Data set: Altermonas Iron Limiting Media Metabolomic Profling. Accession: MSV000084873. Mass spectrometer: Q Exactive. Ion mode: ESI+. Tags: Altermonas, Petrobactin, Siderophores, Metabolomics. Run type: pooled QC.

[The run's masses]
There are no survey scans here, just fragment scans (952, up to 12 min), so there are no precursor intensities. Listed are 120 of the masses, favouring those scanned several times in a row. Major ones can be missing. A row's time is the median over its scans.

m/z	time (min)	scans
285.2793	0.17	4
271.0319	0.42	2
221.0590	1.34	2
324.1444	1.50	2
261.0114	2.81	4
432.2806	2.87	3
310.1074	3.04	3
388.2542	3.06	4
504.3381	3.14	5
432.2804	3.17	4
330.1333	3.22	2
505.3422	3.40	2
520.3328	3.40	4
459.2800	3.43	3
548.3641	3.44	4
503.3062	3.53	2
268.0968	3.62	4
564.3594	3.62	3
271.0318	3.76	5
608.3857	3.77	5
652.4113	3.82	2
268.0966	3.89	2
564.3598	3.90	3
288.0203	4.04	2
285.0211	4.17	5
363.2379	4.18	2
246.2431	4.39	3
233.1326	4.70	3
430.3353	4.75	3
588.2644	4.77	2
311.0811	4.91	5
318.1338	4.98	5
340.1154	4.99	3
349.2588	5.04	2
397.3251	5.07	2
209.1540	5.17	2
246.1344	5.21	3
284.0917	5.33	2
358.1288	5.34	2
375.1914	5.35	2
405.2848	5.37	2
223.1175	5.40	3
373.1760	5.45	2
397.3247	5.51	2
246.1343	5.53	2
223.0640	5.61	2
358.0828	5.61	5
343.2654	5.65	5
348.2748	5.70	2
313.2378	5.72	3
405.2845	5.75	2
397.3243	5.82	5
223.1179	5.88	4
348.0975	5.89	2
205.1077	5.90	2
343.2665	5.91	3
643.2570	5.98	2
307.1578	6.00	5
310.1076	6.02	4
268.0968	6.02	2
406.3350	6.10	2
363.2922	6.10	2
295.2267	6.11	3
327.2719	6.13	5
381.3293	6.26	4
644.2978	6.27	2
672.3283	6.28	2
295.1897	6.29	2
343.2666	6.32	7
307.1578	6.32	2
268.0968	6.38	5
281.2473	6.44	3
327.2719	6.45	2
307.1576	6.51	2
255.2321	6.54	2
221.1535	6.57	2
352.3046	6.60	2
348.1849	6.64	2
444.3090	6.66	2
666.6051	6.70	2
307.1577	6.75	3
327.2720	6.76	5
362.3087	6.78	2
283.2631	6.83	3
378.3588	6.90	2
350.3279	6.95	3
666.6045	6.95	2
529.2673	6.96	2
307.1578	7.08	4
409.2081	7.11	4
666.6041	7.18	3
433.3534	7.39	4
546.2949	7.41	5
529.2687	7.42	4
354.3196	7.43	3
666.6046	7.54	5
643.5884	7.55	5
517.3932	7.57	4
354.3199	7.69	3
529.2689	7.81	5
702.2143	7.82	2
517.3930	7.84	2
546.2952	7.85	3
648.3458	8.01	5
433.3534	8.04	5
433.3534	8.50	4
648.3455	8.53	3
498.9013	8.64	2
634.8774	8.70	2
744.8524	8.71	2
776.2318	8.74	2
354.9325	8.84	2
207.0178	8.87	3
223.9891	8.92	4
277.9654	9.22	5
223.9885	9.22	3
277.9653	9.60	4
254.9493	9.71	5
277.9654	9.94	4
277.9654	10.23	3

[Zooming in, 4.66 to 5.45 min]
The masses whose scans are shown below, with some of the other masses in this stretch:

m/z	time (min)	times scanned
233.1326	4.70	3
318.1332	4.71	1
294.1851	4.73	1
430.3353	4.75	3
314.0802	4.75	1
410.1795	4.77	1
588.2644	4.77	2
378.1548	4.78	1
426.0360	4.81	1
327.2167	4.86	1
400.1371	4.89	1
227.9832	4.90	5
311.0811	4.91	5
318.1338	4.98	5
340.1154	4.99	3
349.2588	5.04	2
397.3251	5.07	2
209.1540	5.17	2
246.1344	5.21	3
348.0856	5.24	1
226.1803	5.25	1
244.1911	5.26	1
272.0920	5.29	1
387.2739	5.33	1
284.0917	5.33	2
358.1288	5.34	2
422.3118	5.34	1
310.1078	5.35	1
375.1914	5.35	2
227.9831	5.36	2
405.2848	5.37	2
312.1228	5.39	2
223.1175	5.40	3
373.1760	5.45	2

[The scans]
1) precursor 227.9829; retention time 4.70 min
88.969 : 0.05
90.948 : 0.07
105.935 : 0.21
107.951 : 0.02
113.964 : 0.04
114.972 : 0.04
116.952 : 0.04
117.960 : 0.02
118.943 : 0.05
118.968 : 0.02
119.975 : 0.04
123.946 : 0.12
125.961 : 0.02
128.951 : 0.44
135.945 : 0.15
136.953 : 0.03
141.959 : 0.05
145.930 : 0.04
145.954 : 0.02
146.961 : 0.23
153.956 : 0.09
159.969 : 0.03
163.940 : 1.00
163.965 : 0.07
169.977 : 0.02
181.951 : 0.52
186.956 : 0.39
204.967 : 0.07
Reads as inorganic or metal-containing ion.

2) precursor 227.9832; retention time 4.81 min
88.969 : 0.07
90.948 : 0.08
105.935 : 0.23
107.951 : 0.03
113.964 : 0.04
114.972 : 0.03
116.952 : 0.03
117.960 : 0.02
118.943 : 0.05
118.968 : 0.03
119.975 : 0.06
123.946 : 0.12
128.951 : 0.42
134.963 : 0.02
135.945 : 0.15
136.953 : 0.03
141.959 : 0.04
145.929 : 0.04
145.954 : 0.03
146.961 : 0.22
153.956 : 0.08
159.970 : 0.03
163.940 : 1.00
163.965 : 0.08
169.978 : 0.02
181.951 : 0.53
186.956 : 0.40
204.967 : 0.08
Reads as inorganic or metal-containing ion.

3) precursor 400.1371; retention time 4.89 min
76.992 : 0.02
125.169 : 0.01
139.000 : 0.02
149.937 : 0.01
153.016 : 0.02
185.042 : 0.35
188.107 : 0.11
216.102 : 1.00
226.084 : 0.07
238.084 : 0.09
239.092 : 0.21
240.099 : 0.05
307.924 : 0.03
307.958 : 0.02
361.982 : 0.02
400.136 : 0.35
C19H23NNaO7+; most likely C19H23NO7 as [M+Na]+. No structure assigned.
Assigned peaks:
- 185.042 = C6H10NaO5+
- 188.107 = C12H14NO+
- 216.102 = C13H14NO2+
- 226.084 = C12H13NNaO2+
- 238.084 = C13H13NNaO2+
- 239.092 = C12H15O5+
- 240.099 = C13H15NNaO2+
- 400.136 = C19H23NNaO7+ (precursor)

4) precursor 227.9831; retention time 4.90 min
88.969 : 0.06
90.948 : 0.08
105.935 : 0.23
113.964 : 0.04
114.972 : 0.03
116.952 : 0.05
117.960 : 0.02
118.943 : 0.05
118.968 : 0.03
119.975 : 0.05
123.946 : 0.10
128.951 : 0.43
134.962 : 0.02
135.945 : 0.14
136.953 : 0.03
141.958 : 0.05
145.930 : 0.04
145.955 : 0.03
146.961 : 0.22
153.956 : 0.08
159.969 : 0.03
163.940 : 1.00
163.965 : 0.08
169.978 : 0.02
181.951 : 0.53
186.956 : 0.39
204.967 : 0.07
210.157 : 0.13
Reads as inorganic or metal-containing ion.

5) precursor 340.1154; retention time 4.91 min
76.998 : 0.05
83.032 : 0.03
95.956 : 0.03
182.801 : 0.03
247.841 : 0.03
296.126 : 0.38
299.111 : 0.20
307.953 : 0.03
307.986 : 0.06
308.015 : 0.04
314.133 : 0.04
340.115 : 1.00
C17H19NNaO5+; most likely C17H19NO5 as [M+Na]+. No structure assigned. This ion alone may not settle the call.
Assigned peaks:
- 296.126 = C16H19NNaO3+ loss of CO2
- 340.115 = C17H19NNaO5+ (precursor)

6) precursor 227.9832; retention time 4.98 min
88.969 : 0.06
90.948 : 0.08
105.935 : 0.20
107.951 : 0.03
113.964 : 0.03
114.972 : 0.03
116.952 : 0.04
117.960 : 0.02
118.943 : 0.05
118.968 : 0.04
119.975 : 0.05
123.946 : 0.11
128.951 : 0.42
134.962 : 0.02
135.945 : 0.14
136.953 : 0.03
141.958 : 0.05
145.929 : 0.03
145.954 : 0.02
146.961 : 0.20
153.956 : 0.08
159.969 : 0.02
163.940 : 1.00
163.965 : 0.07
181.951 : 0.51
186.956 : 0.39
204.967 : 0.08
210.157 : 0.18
Reads as inorganic or metal-containing ion.

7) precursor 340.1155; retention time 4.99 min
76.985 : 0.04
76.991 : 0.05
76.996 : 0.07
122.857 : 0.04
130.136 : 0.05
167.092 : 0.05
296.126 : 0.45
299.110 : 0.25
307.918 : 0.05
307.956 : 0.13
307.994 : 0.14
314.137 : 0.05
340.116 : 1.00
Tentative composition C17H19NNaO5+. This ion alone may not settle the call.

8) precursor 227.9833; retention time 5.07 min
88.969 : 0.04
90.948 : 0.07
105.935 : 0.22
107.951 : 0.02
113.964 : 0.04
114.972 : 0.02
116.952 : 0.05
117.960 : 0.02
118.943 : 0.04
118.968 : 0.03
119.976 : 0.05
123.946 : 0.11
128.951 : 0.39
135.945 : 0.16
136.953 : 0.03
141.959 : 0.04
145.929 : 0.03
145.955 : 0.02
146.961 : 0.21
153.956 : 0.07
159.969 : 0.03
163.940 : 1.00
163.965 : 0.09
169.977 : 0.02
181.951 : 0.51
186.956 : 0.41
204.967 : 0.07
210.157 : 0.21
Reads as inorganic or metal-containing ion.

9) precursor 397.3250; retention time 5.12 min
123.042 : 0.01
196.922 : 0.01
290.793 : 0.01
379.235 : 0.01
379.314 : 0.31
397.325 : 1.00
Formula candidates: C23H45N2OS+, score 0.26. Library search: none.

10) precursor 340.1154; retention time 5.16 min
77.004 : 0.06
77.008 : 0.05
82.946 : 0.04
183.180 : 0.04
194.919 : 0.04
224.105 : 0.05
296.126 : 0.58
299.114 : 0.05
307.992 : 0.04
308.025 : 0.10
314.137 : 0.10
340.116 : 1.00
C17H19NNaO5+; most likely C17H19NO5 as [M+Na]+. No structure assigned. This ion alone may not settle the call.
Assigned peaks:
- 224.105 = C13H15NNaO+
- 296.126 = C16H19NNaO3+ loss of CO2
- 340.116 = C17H19NNaO5+ (precursor)

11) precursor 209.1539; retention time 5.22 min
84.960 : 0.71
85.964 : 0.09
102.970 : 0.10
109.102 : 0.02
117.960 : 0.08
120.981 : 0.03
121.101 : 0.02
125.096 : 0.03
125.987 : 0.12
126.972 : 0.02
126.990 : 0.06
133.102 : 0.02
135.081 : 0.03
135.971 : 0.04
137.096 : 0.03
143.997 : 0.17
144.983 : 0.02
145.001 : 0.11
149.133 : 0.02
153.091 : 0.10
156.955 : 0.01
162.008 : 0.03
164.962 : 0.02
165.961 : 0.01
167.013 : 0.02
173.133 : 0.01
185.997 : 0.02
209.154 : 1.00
Tentative composition C13H21O2+. This ion alone may not settle the call. Much of the strong signal is not assigned to this ion.

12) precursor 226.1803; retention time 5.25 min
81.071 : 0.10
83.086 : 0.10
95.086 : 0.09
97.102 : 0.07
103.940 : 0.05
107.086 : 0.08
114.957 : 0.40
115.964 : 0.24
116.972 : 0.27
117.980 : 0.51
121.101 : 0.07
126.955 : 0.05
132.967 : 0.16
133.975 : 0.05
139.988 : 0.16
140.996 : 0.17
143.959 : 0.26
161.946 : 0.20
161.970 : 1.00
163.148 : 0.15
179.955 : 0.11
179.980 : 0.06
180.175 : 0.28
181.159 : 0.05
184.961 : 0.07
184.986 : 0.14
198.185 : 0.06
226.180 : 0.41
The ion is C13H24NO2+. A better scan would help confirm this. Much of the strong signal is not assigned to this ion.

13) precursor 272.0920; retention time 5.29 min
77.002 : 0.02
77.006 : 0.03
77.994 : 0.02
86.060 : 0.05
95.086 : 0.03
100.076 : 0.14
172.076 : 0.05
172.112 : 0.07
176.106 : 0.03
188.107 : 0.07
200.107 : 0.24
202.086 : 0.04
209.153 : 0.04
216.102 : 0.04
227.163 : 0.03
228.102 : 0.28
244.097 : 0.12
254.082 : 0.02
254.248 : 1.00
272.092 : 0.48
The ion is C15H14NO4+. A better scan would help confirm this.

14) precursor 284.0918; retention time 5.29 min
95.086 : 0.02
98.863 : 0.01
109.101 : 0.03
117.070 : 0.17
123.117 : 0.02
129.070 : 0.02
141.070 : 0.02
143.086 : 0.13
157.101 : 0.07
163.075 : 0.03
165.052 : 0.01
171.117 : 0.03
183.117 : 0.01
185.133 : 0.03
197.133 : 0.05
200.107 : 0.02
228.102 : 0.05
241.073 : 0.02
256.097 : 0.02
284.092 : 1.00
Neutral losses: CO to 256.097. Fragments with one fitting formula: 143.086 C11H11+, 141.070 C11H9+, 129.070 C10H9+, 117.070 C9H9+, 95.086 C7H11+. No confident formula. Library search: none.

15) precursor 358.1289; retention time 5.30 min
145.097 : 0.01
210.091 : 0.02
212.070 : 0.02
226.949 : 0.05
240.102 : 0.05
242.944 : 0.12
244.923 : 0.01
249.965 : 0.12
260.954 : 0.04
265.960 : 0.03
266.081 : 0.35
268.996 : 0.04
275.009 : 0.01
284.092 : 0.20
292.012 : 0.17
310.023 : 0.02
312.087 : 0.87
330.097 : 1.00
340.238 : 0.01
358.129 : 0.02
C19H20NO6+; most likely C19H19NO6 as [M+H]+. No structure assigned.
Assigned peaks:
- 240.102 = C15H14NO2+
- 266.081 = C16H12NO3+ loss of C3H8O3
- 284.092 = C16H14NO4+ loss of C3H6O2
- 312.087 = C17H14NO5+ loss of C2H6O
- 330.097 = C17H16NO6+ loss of C2H4
- 358.129 = C19H20NO6+ (precursor)
Candidates for C19H19NO6 [M+H]+, with the chance of each:
- CCOC(=O)c1cn2c(cc1=O)-c1cc3c(cc1CC2)OCC(O)CO3, p=0.10
- not listed, p=0.90

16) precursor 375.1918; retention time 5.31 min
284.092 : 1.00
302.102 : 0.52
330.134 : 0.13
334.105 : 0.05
Tentative composition C20H27N2O5+. Much of the strong signal is not assigned to this ion.

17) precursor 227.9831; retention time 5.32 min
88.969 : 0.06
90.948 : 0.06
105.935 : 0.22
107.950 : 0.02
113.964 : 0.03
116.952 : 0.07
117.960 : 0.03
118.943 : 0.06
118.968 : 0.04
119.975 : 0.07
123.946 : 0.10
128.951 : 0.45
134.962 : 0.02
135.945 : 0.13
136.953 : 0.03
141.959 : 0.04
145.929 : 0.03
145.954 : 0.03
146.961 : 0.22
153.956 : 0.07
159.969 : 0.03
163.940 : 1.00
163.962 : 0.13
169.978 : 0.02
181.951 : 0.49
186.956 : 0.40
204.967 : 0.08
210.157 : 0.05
Reads as inorganic or metal-containing ion.

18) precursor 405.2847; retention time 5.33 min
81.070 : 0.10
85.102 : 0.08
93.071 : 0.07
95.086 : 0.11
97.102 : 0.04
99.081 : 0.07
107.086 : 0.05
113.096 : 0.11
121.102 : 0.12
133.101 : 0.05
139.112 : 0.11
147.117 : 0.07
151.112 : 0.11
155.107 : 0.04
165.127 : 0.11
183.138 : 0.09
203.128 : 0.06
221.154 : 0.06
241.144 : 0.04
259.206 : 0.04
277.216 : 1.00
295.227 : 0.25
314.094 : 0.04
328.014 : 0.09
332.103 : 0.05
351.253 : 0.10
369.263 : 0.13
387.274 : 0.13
A weak lead: MG 18:1;O3, C21H40O7, [M+H]+.
Assigned peaks:
- 81.070 = C6H9+
- 85.102 = C6H13+
- 93.071 = C7H9+
- 95.086 = C7H11+
- 97.102 = C7H13+
- 99.081 = C6H11O+
- 107.086 = C8H11+
- 113.096 = C7H13O+
- 121.102 = C9H13+
- 133.101 = C10H13+
- 139.112 = C9H15O+
- 147.117 = C11H15+
- 151.112 = C10H15O+
- 155.107 = C9H15O2+
- 165.127 = C11H17O+
- 183.138 = C11H19O2+
- 203.128 = C10H19O4+
- 221.154 = C14H21O2+
- 259.206 = C18H27O+
- 277.216 = C18H29O2+
- 295.227 = C18H31O3+
- 351.253 = C21H35O4+ loss of 3 H2O
- 369.263 = C21H37O5+ loss of 2 H2O
- 387.274 = C21H39O6+ loss of H2O

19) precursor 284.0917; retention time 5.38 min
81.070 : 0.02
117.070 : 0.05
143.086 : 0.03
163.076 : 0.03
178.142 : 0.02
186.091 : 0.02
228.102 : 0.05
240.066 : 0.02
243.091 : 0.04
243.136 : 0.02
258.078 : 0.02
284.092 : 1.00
Tentative composition C16H14NO4+.
Assigned peaks:
- 81.070 = C6H9+
- 117.070 = C9H9+
- 143.086 = C11H11+
- 163.076 = C10H11O2+
- 186.091 = C12H12NO+ loss of C4H2O3
- 228.102 = C14H14NO2+ loss of C2O2
- 240.066 = C14H10NO3+ loss of C2H4O
- 258.078 = C14H12NO4+ loss of C2H2
- 284.092 = C16H14NO4+ (precursor)

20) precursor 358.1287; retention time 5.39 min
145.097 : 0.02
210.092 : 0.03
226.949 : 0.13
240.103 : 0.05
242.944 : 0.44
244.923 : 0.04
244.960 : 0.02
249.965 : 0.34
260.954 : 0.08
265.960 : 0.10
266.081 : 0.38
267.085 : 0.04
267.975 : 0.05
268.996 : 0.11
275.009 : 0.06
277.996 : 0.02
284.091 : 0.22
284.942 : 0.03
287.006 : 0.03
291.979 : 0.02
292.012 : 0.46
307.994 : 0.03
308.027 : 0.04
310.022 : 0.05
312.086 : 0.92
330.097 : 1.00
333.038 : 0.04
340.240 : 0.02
Tentative composition C19H20NO6+.
Assigned peaks:
- 240.103 = C15H14NO2+
- 266.081 = C16H12NO3+ loss of C3H8O3
- 312.086 = C17H14NO5+ loss of C2H6O
- 330.097 = C17H16NO6+ loss of C2H4

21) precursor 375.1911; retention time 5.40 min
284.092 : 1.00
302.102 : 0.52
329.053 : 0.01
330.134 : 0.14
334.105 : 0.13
Tentative composition C20H27N2O5+. Much of the strong signal is not assigned to this ion.

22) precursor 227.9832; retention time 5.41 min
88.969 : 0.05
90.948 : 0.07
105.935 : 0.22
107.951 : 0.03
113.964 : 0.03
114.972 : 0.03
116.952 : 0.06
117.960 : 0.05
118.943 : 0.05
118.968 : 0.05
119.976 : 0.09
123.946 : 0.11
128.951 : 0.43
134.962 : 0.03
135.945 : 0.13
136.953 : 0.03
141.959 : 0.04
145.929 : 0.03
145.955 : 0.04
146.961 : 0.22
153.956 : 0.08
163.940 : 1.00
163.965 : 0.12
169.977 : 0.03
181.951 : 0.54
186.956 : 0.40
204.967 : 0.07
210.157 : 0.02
Reads as inorganic or metal-containing ion.

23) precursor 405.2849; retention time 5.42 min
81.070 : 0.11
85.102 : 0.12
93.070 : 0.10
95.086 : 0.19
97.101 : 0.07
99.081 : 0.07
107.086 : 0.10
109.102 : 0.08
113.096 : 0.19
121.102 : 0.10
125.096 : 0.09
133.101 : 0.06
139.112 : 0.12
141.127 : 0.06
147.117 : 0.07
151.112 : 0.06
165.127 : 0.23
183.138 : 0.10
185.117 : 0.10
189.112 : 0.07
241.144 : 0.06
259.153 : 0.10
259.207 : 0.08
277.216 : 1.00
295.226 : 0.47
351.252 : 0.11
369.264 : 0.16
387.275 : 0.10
A weak lead: MG 18:1;O3, C21H40O7, [M+H]+.
Assigned peaks:
- 81.070 = C6H9+
- 85.102 = C6H13+
- 93.070 = C7H9+
- 95.086 = C7H11+
- 97.101 = C7H13+
- 99.081 = C6H11O+
- 107.086 = C8H11+
- 109.102 = C8H13+
- 113.096 = C7H13O+
- 121.102 = C9H13+
- 125.096 = C8H13O+
- 133.101 = C10H13+
- 139.112 = C9H15O+
- 141.127 = C9H17O+
- 147.117 = C11H15+
- 151.112 = C10H15O+
- 165.127 = C11H17O+
- 183.138 = C11H19O2+
- 185.117 = C10H17O3+
- 189.112 = C9H17O4+
- 259.207 = C18H27O+
- 277.216 = C18H29O2+
- 295.226 = C18H31O3+
- 369.264 = C21H37O5+ loss of 2 H2O
- 387.275 = C21H39O6+ loss of H2O

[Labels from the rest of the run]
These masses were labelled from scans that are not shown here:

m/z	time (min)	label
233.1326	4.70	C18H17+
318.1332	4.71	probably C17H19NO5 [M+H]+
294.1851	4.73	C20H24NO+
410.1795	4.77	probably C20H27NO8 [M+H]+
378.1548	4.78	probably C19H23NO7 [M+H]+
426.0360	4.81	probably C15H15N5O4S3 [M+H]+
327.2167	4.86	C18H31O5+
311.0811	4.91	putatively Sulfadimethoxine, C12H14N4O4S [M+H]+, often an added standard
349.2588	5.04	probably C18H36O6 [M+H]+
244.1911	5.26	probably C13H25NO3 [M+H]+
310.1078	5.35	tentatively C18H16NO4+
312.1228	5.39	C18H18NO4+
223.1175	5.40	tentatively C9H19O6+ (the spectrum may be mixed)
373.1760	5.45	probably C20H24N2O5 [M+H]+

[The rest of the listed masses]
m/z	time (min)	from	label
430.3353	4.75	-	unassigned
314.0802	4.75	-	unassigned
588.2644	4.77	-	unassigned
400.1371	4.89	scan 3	probably C19H23NO7 [M+Na]+
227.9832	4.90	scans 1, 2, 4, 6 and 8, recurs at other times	probably an inorganic or metal-containing ion (perhaps background, or a peak's tail)
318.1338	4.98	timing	probably [M+H]+ of the molecule that gives 340.1154 (C17H19NO5)
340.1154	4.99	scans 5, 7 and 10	probably C17H19NO5 [M+Na]+
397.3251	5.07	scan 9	unassigned
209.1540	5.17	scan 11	tentatively C13H21O2+ (the spectrum may be mixed)
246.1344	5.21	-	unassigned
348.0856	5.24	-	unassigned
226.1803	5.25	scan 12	probably C13H24NO2+ (the spectrum may be mixed)
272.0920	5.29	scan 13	probably C15H14NO4+
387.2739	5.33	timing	probably [M+H-H2O]+ of the molecule that gives 405.2848 (tentatively MG 18:1;O3)
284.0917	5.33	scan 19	tentatively C16H14NO4+
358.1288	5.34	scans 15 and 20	probably C19H19NO6 [M+H]+
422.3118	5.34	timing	probably [M+NH4]+ of the molecule that gives 405.2848 (tentatively MG 18:1;O3)
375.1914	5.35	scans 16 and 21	tentatively C20H27N2O5+ (the spectrum may be mixed)
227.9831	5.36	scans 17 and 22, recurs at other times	probably an inorganic or metal-containing ion (perhaps background, or a peak's tail)
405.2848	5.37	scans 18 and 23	tentatively MG 18:1;O3, C21H40O7 [M+H]+

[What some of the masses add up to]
- At 4.99 min, 2 masses probably come from one molecule, C17H19NO5: 340.1154 [M+Na]+ and 318.1338 [M+H]+.
- At 5.37 min, 3 masses probably come from one molecule, tentatively MG 18:1;O3 (C21H40O7): 405.2848 [M+H]+, 422.3118 [M+NH4]+ and 387.2739 [M+H-H2O]+.